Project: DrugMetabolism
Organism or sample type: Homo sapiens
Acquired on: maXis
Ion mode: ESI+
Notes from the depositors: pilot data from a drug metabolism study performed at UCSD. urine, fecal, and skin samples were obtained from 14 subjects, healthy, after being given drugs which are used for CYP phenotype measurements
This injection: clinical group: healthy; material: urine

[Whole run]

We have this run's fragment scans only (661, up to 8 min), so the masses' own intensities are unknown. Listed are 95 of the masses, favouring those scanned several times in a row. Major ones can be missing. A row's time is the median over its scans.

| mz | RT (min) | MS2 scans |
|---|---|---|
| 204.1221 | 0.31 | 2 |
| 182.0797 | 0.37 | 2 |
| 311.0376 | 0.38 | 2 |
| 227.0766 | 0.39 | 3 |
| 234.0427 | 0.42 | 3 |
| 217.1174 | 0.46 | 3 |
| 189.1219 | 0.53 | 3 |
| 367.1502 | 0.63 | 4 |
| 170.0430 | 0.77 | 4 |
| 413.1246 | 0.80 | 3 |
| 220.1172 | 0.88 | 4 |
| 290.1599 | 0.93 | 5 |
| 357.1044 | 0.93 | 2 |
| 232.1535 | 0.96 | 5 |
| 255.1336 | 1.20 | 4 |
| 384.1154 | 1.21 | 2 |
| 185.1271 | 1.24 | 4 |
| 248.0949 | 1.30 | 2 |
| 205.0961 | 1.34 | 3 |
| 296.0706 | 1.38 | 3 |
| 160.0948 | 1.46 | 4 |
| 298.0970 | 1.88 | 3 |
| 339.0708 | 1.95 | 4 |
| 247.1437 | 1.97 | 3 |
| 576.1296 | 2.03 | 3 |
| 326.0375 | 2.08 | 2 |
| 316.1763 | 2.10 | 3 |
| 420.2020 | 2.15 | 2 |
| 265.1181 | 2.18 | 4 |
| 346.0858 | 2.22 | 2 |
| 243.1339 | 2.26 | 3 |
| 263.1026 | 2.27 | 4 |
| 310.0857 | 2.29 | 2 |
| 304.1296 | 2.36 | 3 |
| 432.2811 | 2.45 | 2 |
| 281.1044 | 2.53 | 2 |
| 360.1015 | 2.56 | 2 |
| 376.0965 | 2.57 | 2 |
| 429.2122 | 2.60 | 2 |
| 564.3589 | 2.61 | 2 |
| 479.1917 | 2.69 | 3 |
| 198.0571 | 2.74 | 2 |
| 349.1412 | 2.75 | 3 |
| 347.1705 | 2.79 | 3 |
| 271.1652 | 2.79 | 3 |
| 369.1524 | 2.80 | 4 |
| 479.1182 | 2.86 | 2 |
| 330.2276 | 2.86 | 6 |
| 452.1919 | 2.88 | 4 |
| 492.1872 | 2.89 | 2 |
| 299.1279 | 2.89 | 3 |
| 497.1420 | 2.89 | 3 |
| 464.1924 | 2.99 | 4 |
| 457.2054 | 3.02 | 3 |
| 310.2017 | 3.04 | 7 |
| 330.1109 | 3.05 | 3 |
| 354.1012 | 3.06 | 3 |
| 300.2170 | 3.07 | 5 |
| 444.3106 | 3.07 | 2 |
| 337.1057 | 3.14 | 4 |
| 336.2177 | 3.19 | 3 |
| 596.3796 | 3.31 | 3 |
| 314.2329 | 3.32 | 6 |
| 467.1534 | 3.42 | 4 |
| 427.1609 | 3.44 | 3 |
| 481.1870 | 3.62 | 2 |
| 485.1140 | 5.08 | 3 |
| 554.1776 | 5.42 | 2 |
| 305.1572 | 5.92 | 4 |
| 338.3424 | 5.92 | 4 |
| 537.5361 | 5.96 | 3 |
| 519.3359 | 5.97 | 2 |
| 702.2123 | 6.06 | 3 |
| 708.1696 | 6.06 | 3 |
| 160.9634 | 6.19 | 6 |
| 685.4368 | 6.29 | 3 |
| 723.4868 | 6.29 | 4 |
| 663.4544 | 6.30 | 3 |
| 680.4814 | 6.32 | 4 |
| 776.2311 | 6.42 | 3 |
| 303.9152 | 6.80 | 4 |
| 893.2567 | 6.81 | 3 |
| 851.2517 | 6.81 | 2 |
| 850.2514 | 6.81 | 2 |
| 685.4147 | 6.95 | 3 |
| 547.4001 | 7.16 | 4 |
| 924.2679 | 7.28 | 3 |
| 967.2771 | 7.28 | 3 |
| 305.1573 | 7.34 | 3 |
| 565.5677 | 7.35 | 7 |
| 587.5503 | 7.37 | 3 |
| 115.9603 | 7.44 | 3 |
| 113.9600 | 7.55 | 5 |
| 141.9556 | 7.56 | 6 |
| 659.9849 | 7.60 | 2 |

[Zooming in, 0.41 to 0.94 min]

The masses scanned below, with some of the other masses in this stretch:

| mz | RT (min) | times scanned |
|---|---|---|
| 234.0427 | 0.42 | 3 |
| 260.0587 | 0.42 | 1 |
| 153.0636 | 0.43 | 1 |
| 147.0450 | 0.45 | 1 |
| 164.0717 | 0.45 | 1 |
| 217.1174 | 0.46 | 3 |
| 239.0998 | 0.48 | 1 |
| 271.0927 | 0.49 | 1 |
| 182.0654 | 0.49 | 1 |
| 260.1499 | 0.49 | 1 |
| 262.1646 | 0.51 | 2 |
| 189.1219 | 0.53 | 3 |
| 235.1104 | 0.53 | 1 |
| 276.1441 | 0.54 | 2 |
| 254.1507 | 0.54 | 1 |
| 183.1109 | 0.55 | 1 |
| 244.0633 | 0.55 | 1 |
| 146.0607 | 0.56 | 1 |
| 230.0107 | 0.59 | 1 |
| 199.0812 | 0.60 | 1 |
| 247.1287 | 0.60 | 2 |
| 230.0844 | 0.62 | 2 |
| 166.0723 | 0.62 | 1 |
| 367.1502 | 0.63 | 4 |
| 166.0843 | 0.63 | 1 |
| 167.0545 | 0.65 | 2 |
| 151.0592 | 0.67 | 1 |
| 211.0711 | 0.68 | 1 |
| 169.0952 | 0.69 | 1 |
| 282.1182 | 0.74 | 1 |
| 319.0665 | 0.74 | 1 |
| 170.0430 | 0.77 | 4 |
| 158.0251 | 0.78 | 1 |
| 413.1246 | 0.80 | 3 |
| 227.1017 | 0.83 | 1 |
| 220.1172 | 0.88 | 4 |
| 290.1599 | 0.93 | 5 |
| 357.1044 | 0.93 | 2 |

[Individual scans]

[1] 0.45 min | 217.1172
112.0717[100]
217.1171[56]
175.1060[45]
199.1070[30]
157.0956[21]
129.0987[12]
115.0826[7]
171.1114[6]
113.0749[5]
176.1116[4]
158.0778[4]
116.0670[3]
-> [M+H]+ of C9H16N2O4, probably 2,5-Bis(acetylamino)pentanoic acid, CC(=O)NCCCC(NC(C)=O)C(=O)O.

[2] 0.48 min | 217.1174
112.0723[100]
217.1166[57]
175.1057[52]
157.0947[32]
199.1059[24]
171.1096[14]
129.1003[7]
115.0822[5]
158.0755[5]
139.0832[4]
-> [M+H]+ of C9H16N2O4, probably 2,5-Bis(acetylamino)pentanoic acid, CC(=O)NCCCC(NC(C)=O)C(=O)O.

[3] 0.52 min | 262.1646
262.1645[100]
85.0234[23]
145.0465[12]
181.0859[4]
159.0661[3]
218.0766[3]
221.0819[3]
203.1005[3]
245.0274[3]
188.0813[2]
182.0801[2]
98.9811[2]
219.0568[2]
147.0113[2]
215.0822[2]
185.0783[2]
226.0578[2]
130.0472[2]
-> Best ion formula, uncertain: C12H24NO5+. This scan alone may not settle the call.

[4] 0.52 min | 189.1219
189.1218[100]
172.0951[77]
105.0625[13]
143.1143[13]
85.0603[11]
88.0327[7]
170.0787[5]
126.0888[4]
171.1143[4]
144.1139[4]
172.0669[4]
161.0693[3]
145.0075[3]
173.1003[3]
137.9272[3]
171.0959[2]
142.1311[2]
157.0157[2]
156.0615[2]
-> Ion C8H17N2O3+, likely [M+H]+ of C8H16N2O3; structure open.
Peak formulas, by exact mass:
172.0951 C8H14NO3+ (loss of NH3)
189.1218 C8H17N2O3+ precursor

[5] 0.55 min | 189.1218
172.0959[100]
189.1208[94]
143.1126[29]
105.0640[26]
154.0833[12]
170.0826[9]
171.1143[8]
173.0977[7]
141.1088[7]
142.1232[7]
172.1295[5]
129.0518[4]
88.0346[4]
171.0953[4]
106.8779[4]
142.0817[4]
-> Ion C8H17N2O3+, likely [M+H]+ of C8H16N2O3; structure open. This scan alone may not settle the call.
Peak formulas, by exact mass:
105.0640 C3H9N2O2+ (loss of C5H8O)
172.0959 C8H14NO3+ (loss of NH3)
189.1208 C8H17N2O3+ precursor

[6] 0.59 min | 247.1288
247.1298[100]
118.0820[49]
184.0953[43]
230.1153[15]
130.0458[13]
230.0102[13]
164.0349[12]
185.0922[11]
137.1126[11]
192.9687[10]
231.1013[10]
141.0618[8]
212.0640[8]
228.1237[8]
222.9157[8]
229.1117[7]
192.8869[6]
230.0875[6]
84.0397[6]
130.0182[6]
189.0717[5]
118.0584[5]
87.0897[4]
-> Best ion formula, uncertain: C10H19N2O5+.

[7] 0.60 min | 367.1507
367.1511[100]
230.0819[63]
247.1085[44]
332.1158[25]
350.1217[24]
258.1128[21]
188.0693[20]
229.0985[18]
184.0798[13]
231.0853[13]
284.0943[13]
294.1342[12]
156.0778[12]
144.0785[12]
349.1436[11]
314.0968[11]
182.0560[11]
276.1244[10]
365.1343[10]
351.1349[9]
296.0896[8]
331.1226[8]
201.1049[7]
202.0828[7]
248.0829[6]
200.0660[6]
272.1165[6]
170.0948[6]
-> [M+H]+ of C17H22N2O7; a weak lead is Tryptophan 2-C-mannoside, NC(Cc1c(C2OC(CO)C(O)C(O)C2O)[nH]c2ccccc12)C(=O)O or something close to it.
Possible structures for C17H22N2O7 [M+H]+ (probability):
Tryptophan 2-C-mannoside, NC(Cc1c(C2OC(CO)C(O)C(O)C2O)[nH]c2ccccc12)C(=O)O 0.40
O=C(O)C1Cc2c([nH]c3ccccc23)C(C(O)C(O)C(O)C(O)CO)N1 0.09
something else 0.51
Peak formulas, by exact mass:
144.0785 C10H10N+
170.0948 C12H12N+ (loss of C5H11NO7)
184.0798 C5H14NO6+ (loss of C12H9NO)
188.0693 C11H10NO2+ (loss of C6H13NO5)
229.0985 C13H13N2O2+ (loss of C4H10O5)
230.0819 C13H12NO3+ (loss of C4H11NO4)
247.1085 C13H15N2O3+ (loss of C4H8O4)
258.1128 C15H16NO3+ (loss of C2H7NO4)
276.1244 C15H18NO4+ (loss of C2H5NO3)
294.1342 C15H20NO5+ (loss of C2H3NO2)
296.0896 C17H14NO4+
350.1217 C17H20NO7+ (loss of NH3)
367.1511 C17H23N2O7+ precursor

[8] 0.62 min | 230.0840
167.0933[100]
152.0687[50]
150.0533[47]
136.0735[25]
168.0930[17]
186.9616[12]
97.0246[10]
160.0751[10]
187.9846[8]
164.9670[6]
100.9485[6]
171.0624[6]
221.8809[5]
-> Ion C10H16NO3S+, likely [M+H]+ of C10H15NO3S; structure open. Class: Pyridines and derivatives. This scan alone may not settle the call.
Peak formulas, by exact mass:
136.0735 C8H10NO+ (loss of C2H6O2S)
150.0533 C8H8NO2+
152.0687 C8H10NO2+ (loss of C2H6OS)
160.0751 C10H10NO+

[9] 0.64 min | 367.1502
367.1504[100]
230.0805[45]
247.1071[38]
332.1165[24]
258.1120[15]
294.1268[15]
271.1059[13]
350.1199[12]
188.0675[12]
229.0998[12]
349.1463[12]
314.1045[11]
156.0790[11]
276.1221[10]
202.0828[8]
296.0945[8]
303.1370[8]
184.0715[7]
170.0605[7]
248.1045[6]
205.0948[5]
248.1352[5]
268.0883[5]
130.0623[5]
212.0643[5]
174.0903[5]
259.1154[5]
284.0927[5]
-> [M+H]+ of C17H22N2O7; a weak lead is Tryptophan 2-C-mannoside, NC(Cc1c(C2OC(CO)C(O)C(O)C2O)[nH]c2ccccc12)C(=O)O or something close to it.
Possible structures for C17H22N2O7 [M+H]+ (probability):
Tryptophan 2-C-mannoside, NC(Cc1c(C2OC(CO)C(O)C(O)C2O)[nH]c2ccccc12)C(=O)O 0.40
O=C(O)C1Cc2c([nH]c3ccccc23)C(C(O)C(O)C(O)C(O)CO)N1 0.09
something else 0.51
Peak formulas, by exact mass:
156.0790 C11H10N+
170.0605 C11H8NO+ (loss of C6H15NO6)
174.0903 C11H12NO+ (loss of C6H11NO6)
205.0948 C11H13N2O2+ (loss of C6H10O5)
229.0998 C6H17N2O7+ (loss of C11H6)
230.0805 C13H12NO3+ (loss of C4H11NO4)
247.1071 C13H15N2O3+ (loss of C4H8O4)
258.1120 C15H16NO3+ (loss of C2H7NO4)
271.1059 C15H15N2O3+
276.1221 C15H18NO4+ (loss of C2H5NO3)
284.0927 C16H14NO4+
350.1199 C17H20NO7+ (loss of NH3)
367.1504 C17H23N2O7+ precursor

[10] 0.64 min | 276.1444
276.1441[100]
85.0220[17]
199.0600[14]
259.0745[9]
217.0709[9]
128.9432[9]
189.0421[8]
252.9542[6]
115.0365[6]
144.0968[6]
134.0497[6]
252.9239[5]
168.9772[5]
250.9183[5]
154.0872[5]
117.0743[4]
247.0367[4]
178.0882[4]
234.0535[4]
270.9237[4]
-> Best ion formula, uncertain: C12H22NO6+. This scan alone may not settle the call.

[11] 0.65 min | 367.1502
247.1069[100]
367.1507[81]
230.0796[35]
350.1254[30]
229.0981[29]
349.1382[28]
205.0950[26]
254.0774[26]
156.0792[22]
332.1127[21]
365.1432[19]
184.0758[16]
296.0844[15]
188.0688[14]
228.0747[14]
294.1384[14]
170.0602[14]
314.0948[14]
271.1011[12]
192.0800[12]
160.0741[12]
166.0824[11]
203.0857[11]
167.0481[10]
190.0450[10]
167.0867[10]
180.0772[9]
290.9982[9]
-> [M+H]+ of C17H22N2O7; a weak lead is Tryptophan 2-C-mannoside, NC(Cc1c(C2OC(CO)C(O)C(O)C2O)[nH]c2ccccc12)C(=O)O or something close to it.
Possible structures for C17H22N2O7 [M+H]+ (probability):
Tryptophan 2-C-mannoside, NC(Cc1c(C2OC(CO)C(O)C(O)C2O)[nH]c2ccccc12)C(=O)O 0.45
1-beta-D-Glucopyranosyl-L-tryptophan, NC(Cc1cn(C2OC(CO)C(O)C(O)C2O)c2ccccc12)C(=O)O 0.07
something else 0.48
Peak formulas, by exact mass:
156.0792 C11H10N+
160.0741 C10H10NO+
167.0481 C12H7O+
170.0602 C11H8NO+ (loss of C6H15NO6)
184.0758 C12H10NO+ (loss of C5H13NO6)
188.0688 C11H10NO2+ (loss of C6H13NO5)
192.0800 C14H10N+
203.0857 C16H11+
205.0950 C11H13N2O2+ (loss of C6H10O5)
229.0981 C13H13N2O2+ (loss of C4H10O5)
230.0796 C13H12NO3+ (loss of C4H11NO4)
247.1069 C13H15N2O3+ (loss of C4H8O4)
332.1127 C17H18NO6+ (loss of H2O + NH3)
349.1382 C17H21N2O6+ (loss of H2O)
350.1254 C17H20NO7+ (loss of NH3)
367.1507 C17H23N2O7+ precursor

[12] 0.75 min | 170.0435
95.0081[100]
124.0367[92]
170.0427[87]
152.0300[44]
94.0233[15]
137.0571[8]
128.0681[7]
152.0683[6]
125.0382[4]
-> Best ion formula, uncertain: C7H8NO4+. This scan alone may not settle the call.

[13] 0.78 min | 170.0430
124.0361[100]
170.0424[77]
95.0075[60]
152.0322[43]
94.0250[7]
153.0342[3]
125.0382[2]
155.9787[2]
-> Best ion formula, uncertain: C7H8NO4+. This scan alone may not settle the call.

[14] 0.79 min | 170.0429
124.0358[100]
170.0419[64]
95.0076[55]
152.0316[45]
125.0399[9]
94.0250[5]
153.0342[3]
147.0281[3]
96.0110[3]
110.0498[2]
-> Losses from the precursor: H2O to 152.0316, CH2O2 to 124.0358.

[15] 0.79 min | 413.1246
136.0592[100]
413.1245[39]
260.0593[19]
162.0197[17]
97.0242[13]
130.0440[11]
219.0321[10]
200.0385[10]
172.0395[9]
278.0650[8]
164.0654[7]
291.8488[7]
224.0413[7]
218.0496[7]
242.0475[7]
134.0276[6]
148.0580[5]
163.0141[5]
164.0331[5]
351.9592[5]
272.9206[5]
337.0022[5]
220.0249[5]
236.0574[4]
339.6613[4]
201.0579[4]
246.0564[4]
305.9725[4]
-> Best ion formula, uncertain: C15H21N6O6S+.
Possible structures for C15H20N6O6S [M+H]+ (probability):
CC(=O)NC(CSCC1OC(n2cnc3c(N)ncnc32)C(O)C1O)C(=O)O (in silico) 0.11
something else 0.89
Peak formulas, by exact mass:
134.0276 C4H8NO2S+
136.0592 C4H10NO4+
164.0331 C8H6NO3+
164.0654 C4H10N3O4+
224.0413 C7H6N5O4+ (loss of C8H15NO2S)
242.0475 C10H12NO4S+ (loss of C5H9N5O2)
413.1245 C15H21N6O6S+ precursor

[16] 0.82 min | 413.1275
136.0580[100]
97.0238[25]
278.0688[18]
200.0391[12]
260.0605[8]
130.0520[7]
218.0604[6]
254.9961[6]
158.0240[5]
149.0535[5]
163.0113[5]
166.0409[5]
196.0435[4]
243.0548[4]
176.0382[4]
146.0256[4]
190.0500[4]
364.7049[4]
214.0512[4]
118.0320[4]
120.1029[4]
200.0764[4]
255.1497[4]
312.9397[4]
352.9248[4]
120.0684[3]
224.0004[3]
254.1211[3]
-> Ion C15H21N6O6S+, likely [M+H]+ of C15H20N6O6S; structure open. Class: 5'-deoxyribonucleosides. This scan alone may not settle the call.
Possible structures for C15H20N6O6S [M+H]+ (probability):
CC(=O)NC(CSCC1OC(n2cnc3c(N)ncnc32)C(O)C1O)C(=O)O (in silico) 0.17
something else 0.83
Peak formulas, by exact mass:
146.0256 C5H8NO2S+
176.0382 C6H10NO3S+
190.0500 C10H8NO3+
243.0548 C8H11N4O3S+ (loss of C7H10N2O3)
254.9961 C10H7O6S+ (loss of C5H14N6)

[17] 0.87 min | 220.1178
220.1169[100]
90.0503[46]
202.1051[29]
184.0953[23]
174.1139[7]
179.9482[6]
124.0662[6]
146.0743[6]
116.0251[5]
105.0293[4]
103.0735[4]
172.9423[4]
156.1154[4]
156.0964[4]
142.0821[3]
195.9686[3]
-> The ion is C9H18NO5+. This scan alone may not settle the call.

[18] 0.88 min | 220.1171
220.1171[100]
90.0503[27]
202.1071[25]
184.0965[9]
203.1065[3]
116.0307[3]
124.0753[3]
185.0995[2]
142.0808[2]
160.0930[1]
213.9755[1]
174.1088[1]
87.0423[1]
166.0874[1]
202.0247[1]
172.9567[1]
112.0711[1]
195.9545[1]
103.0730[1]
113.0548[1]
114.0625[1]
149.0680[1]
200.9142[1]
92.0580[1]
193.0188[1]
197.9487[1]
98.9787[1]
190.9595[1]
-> The ion is C9H18NO5+. This scan alone may not settle the call.
Peak formulas, by exact mass:
124.0753 C7H10NO+
184.0965 C9H14NO3+ (loss of 2 H2O)
202.1071 C9H16NO4+ (loss of H2O)
220.1171 C9H18NO5+ precursor

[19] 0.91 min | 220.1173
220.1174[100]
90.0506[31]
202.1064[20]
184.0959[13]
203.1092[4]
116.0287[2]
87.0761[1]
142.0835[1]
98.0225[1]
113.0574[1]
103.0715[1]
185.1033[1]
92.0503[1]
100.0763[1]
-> The ion is C9H18NO5+. This scan alone may not settle the call.

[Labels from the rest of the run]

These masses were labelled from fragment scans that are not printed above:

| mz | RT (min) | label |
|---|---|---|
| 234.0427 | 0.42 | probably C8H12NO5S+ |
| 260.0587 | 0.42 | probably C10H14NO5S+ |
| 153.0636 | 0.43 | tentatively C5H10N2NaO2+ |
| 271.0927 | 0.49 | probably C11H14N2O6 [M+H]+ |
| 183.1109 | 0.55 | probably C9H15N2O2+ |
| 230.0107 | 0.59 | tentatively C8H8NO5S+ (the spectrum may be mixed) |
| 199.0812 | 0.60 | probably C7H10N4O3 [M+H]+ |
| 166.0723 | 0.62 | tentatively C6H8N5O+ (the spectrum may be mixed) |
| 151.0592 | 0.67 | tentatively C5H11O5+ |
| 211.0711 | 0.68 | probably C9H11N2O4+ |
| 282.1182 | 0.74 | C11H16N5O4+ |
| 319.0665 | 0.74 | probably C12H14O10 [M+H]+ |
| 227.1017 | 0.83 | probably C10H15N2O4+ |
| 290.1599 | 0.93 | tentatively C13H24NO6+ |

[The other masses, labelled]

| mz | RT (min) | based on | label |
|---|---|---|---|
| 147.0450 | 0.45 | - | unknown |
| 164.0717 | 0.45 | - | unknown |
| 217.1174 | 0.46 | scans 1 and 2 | likely 2,5-Bis(acetylamino)pentanoic acid, C9H16N2O4 [M+H]+ |
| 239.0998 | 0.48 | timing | probably [M+Na]+ of the molecule that gives 217.1174 (likely 2,5-Bis(acetylamino)pentanoic acid) |
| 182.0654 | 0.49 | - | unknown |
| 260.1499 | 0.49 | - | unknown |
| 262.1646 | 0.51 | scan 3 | tentatively C12H24NO5+ |
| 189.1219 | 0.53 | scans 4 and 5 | probably C8H16N2O3 [M+H]+ |
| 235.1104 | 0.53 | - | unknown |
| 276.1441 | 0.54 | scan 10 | tentatively C12H22NO6+ |
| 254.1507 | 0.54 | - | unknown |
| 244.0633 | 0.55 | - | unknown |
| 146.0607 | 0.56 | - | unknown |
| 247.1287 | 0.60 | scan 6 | tentatively C10H19N2O5+ |
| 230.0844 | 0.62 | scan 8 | probably C10H15NO3S [M+H]+ |
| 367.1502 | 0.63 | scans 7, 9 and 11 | tentatively Tryptophan 2-C-mannoside or an isomer, C17H22N2O7 [M+H]+ |
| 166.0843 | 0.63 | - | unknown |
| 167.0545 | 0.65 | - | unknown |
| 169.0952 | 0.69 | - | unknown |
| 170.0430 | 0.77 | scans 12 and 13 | tentatively C7H8NO4+ |
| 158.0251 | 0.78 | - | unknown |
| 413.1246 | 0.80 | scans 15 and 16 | probably C15H20N6O6S [M+H]+ |
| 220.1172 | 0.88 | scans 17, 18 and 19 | probably C9H18NO5+ |
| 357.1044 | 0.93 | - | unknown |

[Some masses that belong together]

- At 0.46 min, 2 masses probably come from one molecule, likely 2,5-Bis(acetylamino)pentanoic acid (C9H16N2O4): 217.1174 [M+H]+ and 239.0998 [M+Na]+.